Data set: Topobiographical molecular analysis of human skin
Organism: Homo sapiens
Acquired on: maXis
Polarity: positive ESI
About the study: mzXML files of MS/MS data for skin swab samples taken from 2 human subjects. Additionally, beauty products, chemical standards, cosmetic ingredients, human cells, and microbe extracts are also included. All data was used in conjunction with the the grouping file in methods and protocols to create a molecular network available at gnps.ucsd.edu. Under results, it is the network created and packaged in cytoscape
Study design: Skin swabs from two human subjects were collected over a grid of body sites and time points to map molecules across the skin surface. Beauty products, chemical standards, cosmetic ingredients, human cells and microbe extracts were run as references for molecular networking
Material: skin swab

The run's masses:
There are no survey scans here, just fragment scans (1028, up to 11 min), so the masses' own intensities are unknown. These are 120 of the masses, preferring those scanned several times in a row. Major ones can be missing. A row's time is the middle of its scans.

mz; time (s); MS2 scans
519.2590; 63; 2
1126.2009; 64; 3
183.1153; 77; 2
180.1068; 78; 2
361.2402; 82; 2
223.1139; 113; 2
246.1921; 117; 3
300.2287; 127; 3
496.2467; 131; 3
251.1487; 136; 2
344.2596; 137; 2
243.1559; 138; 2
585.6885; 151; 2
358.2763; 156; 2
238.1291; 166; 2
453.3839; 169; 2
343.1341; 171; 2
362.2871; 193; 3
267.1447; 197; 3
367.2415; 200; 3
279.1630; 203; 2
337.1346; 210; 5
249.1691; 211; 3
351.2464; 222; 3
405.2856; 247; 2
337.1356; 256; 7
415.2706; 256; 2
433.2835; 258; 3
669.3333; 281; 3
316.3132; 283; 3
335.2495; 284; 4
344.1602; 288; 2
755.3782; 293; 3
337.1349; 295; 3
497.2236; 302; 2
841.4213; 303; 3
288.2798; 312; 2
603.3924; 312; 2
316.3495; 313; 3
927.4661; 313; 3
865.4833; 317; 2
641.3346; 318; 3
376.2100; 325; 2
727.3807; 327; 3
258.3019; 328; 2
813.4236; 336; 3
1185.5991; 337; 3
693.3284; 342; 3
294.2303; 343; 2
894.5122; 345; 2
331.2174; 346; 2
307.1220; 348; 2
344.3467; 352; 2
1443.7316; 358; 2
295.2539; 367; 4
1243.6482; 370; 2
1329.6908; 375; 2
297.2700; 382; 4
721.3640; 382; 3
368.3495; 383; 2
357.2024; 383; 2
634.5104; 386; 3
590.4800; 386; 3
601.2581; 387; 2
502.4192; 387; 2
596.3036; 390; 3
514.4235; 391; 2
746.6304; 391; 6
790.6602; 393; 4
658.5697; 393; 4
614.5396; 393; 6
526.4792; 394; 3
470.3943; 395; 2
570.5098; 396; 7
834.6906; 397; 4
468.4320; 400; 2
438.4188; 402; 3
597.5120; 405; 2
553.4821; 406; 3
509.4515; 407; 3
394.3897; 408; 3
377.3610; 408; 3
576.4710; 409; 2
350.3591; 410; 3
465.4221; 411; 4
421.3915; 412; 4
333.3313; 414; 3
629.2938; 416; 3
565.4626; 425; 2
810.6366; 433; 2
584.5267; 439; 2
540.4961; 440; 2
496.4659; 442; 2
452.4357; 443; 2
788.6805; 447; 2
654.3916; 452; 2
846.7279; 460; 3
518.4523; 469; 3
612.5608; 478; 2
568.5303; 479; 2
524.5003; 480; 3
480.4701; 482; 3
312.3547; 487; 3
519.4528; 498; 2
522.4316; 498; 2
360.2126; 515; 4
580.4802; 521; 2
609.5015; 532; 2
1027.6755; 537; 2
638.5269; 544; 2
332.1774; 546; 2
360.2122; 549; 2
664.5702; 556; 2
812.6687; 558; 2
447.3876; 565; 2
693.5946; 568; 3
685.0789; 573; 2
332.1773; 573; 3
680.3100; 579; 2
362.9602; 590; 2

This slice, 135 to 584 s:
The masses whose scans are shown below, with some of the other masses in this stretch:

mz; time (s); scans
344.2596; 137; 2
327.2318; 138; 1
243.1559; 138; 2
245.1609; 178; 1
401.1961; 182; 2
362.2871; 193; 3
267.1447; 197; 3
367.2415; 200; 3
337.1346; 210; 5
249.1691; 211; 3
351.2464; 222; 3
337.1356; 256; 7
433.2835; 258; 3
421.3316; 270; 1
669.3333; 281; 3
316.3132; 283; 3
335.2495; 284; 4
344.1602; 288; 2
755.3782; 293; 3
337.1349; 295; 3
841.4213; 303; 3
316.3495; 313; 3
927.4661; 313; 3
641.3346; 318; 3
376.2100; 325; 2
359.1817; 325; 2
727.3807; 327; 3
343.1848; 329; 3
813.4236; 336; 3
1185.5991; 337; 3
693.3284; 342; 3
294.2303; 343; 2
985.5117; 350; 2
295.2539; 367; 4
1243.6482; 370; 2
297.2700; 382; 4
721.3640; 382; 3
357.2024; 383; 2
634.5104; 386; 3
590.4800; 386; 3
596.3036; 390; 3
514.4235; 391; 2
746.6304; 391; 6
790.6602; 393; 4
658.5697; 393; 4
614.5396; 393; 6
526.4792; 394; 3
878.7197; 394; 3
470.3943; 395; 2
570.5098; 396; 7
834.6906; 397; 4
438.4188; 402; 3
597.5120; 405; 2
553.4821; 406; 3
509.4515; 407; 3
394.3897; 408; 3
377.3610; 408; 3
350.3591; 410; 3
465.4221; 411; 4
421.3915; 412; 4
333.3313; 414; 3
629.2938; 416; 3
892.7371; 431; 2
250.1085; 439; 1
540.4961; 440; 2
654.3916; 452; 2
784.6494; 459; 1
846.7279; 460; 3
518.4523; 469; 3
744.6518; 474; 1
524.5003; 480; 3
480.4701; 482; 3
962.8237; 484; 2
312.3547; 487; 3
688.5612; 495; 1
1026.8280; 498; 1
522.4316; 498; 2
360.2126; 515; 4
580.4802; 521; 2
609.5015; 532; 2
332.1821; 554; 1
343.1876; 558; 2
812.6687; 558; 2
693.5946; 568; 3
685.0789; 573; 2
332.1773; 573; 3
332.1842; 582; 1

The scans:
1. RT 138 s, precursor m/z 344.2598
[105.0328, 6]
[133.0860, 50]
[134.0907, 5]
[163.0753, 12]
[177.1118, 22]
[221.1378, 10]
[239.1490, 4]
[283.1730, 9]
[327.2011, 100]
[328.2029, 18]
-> Best ion formula, uncertain: C22H34NO2+. A better scan would help confirm this. Some main peaks are unassigned, so the spectrum may be mixed.

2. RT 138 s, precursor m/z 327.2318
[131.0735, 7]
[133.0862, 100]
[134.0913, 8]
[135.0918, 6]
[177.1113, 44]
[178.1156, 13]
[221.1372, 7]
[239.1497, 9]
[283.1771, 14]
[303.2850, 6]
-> Best ion formula, uncertain: C22H31O2+. This ion alone may not settle the call. Some main peaks are unassigned, so the spectrum may be mixed.

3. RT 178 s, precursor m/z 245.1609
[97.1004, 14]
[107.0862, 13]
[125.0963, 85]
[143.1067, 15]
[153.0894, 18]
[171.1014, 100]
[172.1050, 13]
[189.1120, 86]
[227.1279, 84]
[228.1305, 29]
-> Best ion formula, uncertain: C10H21N4O3+. This spectrum alone may not be enough to confirm it.
Fragment ions:
- 143.1067 = C8H15O2+
- 125.0963 = C8H13O+
- 107.0862 = C8H11+
- 97.1004 = C7H13+

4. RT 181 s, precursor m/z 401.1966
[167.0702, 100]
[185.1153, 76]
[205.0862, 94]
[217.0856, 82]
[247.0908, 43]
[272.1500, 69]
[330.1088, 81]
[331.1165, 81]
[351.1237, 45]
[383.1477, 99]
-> Best ion formula, uncertain: C23H29O6+.
Fragment ions:
- 331.1165 = C18H19O6+
- 217.0856 = C13H13O3+
- 205.0862 = C12H13O3+
- 185.1153 = C10H17O3+
- 167.0702 = C9H11O3+

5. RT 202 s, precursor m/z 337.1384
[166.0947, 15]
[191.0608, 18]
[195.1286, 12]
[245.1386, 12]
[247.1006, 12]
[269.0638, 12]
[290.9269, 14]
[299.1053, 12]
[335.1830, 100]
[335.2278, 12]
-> Best ion formula, uncertain: C19H22NaO4+. This ion alone may not settle the call.

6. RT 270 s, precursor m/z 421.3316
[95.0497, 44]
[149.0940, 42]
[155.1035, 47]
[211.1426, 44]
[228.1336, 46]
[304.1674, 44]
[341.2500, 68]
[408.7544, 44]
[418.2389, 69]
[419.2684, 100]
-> Best ion formula, uncertain: C26H45O4+.

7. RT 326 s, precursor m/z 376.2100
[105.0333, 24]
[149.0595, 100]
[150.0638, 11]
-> Best ion formula, uncertain: C21H30NO5+.
Fragment ions:
- 149.0595 = C9H9O2+
- 105.0333 = C7H5O+

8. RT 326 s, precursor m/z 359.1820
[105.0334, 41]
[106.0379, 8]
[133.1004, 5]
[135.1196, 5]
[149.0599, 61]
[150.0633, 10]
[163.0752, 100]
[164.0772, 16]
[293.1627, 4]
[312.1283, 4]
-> Best ion formula, uncertain: C21H27O5+. A better scan would help confirm this.
Fragment ions:
- 163.0752 = C10H11O2+
- 149.0599 = C9H9O2+
- 133.1004 = C10H13+
- 105.0334 = C7H5O+

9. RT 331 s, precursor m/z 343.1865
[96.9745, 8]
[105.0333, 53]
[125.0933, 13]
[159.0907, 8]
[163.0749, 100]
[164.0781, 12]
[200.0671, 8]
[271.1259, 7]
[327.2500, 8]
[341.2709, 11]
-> Best ion formula, uncertain: C21H27O4+. A better scan would help confirm this.
Fragment ions:
- 163.0749 = C10H11O2+
- 105.0333 = C7H5O+

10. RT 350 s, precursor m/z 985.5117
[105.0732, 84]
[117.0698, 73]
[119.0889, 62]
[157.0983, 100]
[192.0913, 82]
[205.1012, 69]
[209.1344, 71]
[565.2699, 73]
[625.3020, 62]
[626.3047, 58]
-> Best ion formula, uncertain: C51H78NaO17+. This ion alone may not settle the call.
Fragment ions:
- 205.1012 = C16H13+
- 117.0698 = C9H9+

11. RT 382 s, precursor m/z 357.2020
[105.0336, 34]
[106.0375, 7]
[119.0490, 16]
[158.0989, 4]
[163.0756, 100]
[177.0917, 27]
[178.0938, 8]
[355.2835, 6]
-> Best ion formula, uncertain: C22H29O4+. A better scan would help confirm this.
Fragment ions:
- 177.0917 = C11H13O2+
- 163.0756 = C10H11O2+
- 119.0490 = C8H7O+
- 105.0336 = C7H5O+

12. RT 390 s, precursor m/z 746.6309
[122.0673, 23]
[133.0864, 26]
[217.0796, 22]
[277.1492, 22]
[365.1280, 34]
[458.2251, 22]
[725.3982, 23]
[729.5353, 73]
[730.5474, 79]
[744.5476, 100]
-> Best ion formula, uncertain: C46H84NO6+.

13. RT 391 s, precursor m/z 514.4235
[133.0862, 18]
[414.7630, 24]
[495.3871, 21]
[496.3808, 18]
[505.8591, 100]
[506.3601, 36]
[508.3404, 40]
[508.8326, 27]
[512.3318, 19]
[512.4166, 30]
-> Best ion formula, uncertain: C26H58NO8+. The selected precursor is its M+2 isotope peak.

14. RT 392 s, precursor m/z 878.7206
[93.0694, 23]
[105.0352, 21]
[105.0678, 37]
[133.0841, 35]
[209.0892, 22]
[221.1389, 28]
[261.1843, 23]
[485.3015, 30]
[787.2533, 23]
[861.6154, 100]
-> Best ion formula, uncertain: C56H96NO6+.

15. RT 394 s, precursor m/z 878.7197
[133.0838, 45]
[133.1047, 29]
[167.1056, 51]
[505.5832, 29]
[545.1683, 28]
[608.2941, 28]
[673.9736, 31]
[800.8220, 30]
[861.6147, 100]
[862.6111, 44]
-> Best ion formula, uncertain: C56H96NO6+. A better scan would help confirm this.

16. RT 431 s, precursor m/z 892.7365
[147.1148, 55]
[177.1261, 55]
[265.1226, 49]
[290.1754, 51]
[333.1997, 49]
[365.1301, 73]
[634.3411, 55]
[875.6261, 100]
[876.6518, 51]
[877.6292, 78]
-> Best ion formula, uncertain: C57H98NO6+.

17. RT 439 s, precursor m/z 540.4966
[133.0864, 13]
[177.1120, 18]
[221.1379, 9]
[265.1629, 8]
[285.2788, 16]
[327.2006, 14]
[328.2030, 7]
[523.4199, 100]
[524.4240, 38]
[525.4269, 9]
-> Best ion formula, uncertain: C33H66NO4+. Some main peaks are unassigned, so the spectrum may be mixed.

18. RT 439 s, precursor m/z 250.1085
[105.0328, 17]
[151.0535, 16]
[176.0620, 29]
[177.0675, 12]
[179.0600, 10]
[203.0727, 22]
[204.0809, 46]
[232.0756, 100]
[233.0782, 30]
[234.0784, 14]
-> Probably not a sample metabolite as such: calcium adduct ion, CaC12H20NO2+.

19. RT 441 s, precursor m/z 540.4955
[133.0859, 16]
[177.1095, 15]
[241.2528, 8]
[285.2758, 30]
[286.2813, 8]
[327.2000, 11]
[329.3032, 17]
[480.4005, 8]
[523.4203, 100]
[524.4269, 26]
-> Best ion formula, uncertain: C33H66NO4+.

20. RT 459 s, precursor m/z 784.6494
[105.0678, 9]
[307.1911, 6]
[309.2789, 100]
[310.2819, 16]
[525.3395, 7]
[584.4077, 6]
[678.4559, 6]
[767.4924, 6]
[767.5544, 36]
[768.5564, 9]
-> Best ion formula, uncertain: C49H86NO6+.
Fragment ions:
- 309.2789 = C20H37O2+
- 105.0678 = C8H9+

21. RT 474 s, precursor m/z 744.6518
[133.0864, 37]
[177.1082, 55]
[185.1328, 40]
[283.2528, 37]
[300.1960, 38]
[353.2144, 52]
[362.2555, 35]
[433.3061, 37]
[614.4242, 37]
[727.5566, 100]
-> Best ion formula, uncertain: C47H86NO5+.

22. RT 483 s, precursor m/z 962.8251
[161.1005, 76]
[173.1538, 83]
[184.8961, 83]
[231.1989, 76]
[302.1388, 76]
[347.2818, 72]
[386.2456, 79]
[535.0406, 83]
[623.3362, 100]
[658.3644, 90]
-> Best ion formula, uncertain: C62H108NO6+. A better scan would help confirm this.

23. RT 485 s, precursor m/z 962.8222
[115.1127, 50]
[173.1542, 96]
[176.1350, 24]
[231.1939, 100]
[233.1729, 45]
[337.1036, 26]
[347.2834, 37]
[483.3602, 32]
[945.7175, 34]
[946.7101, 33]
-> Best ion formula, uncertain: C62H108NO6+.
Fragment ions:
- 337.1036 = C20H17O5+
- 233.1729 = C12H25O4+
- 231.1939 = C13H27O3+
- 173.1542 = C10H21O2+
- 115.1127 = C7H15O+

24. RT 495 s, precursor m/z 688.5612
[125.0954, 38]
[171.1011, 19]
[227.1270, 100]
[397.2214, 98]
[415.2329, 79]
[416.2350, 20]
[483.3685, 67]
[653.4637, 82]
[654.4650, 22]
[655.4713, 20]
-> Best ion formula, uncertain: C39H79NO6P+. This ion alone may not settle the call. Some main peaks are unassigned, so the spectrum may be mixed.

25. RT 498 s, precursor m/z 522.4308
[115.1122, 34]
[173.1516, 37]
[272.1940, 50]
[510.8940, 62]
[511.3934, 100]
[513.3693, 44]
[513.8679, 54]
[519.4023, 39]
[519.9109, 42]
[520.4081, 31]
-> Best ion formula, uncertain: C28H60NO7+. A better scan would help confirm this.

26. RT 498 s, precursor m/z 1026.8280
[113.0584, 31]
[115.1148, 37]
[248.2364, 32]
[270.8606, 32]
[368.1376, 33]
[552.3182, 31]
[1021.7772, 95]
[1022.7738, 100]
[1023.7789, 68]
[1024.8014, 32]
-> Best ion formula, uncertain: C56H116NO14+. This ion alone may not settle the call.

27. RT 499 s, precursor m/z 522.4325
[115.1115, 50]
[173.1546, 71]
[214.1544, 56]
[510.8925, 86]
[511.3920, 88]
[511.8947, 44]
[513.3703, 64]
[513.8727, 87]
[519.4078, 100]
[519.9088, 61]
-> Best ion formula, uncertain: C28H60NO7+. A better scan would help confirm this.

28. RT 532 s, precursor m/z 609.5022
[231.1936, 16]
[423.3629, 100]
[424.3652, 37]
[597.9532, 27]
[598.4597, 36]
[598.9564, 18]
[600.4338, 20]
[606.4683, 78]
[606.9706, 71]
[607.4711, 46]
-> Best ion formula, uncertain: C32H69N2O8+. This ion alone may not settle the call.

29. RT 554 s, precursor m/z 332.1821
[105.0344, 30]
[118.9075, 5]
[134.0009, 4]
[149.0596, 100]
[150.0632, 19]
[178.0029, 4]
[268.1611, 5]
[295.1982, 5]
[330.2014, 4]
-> Best ion formula, uncertain: C19H26NO4+. A better scan would help confirm this.
Fragment ions:
- 149.0596 = C9H9O2+
- 105.0344 = C7H5O+

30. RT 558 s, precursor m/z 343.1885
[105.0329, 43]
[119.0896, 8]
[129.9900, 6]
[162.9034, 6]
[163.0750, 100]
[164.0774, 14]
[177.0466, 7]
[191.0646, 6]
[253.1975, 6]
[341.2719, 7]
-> Best ion formula, uncertain: C14H32O7P+. This spectrum alone may not be enough to confirm it.
Chance of each structure for C14H31O7P [M+H]+:
- bis(2-butoxyethyl) 2-hydroxyethyl phosphate, CCCCOCCOP(=O)(OCCO)OCCOCCCC (0.10)
- not listed (0.90)
Fragment ions:
- 163.0750 = C10H11O2+
- 105.0329 = C7H5O+

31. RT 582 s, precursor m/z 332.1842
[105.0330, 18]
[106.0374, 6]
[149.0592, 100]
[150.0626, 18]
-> Best ion formula, uncertain: C19H26NO4+. A better scan would help confirm this.
Fragment ions:
- 149.0592 = C9H9O2+
- 105.0330 = C7H5O+

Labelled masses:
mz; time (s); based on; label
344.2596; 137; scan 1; tentatively C22H34NO2+ (the spectrum may be mixed)
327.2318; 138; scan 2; tentatively C22H31O2+ (the spectrum may be mixed)
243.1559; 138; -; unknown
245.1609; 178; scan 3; tentatively C10H21N4O3+
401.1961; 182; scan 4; tentatively C23H29O6+
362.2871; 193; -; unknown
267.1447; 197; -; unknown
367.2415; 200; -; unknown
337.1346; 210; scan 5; tentatively C19H22NaO4+
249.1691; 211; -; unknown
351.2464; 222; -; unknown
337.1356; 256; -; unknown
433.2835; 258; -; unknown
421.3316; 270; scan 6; tentatively C26H45O4+
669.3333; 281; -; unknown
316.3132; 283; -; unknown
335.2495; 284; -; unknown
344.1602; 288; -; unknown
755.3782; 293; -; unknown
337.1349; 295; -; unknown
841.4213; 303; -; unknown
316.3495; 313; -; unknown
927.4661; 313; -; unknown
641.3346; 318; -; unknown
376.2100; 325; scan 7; tentatively C21H30NO5+
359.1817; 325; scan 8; tentatively C21H27O5+
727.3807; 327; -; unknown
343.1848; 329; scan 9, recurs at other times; tentatively C21H27O4+ (perhaps background, or a peak's tail)
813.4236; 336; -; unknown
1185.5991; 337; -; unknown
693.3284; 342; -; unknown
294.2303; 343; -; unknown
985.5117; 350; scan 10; tentatively C51H78NaO17+
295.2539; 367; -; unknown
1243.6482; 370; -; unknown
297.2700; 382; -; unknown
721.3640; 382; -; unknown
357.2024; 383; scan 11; tentatively C22H29O4+
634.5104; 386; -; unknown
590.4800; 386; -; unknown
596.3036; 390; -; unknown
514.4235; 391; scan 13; perhaps an isotope peak of C26H58NO8+
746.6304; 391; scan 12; tentatively C46H84NO6+
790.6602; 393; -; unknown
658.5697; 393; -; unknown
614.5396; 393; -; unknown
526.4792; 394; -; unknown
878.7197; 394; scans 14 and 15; tentatively C56H96NO6+
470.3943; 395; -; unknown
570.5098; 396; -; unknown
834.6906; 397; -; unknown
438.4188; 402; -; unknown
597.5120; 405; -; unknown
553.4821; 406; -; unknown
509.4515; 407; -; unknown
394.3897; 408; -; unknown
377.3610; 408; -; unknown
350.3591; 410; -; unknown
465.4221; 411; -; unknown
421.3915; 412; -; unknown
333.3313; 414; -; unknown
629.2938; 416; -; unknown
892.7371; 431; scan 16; tentatively C57H98NO6+, in a PEG-type series, so probably a contaminant
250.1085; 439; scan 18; probably a calcium adduct ion
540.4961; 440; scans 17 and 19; tentatively C33H66NO4+ (the spectrum may be mixed)
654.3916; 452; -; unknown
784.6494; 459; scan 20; tentatively C49H86NO6+, in a PEG-type series, so probably a contaminant
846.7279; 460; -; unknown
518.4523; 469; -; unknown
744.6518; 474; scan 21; tentatively C47H86NO5+, in a PEG-type series, so probably a contaminant
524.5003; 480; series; probably an ethoxylated polymer, one of a series with steps of C2H4O
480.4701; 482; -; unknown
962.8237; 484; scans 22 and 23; tentatively C62H108NO6+
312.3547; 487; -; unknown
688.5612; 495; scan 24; tentatively C39H79NO6P+ (the spectrum may be mixed)
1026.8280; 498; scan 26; tentatively C56H116NO14+
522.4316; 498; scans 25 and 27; tentatively C28H60NO7+
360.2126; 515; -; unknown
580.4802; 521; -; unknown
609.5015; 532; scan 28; tentatively C32H69N2O8+
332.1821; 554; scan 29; tentatively C19H26NO4+
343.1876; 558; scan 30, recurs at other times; tentatively C14H32O7P+ (perhaps background, or a peak's tail)
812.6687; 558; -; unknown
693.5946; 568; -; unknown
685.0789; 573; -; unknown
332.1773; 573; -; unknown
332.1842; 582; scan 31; tentatively C19H26NO4+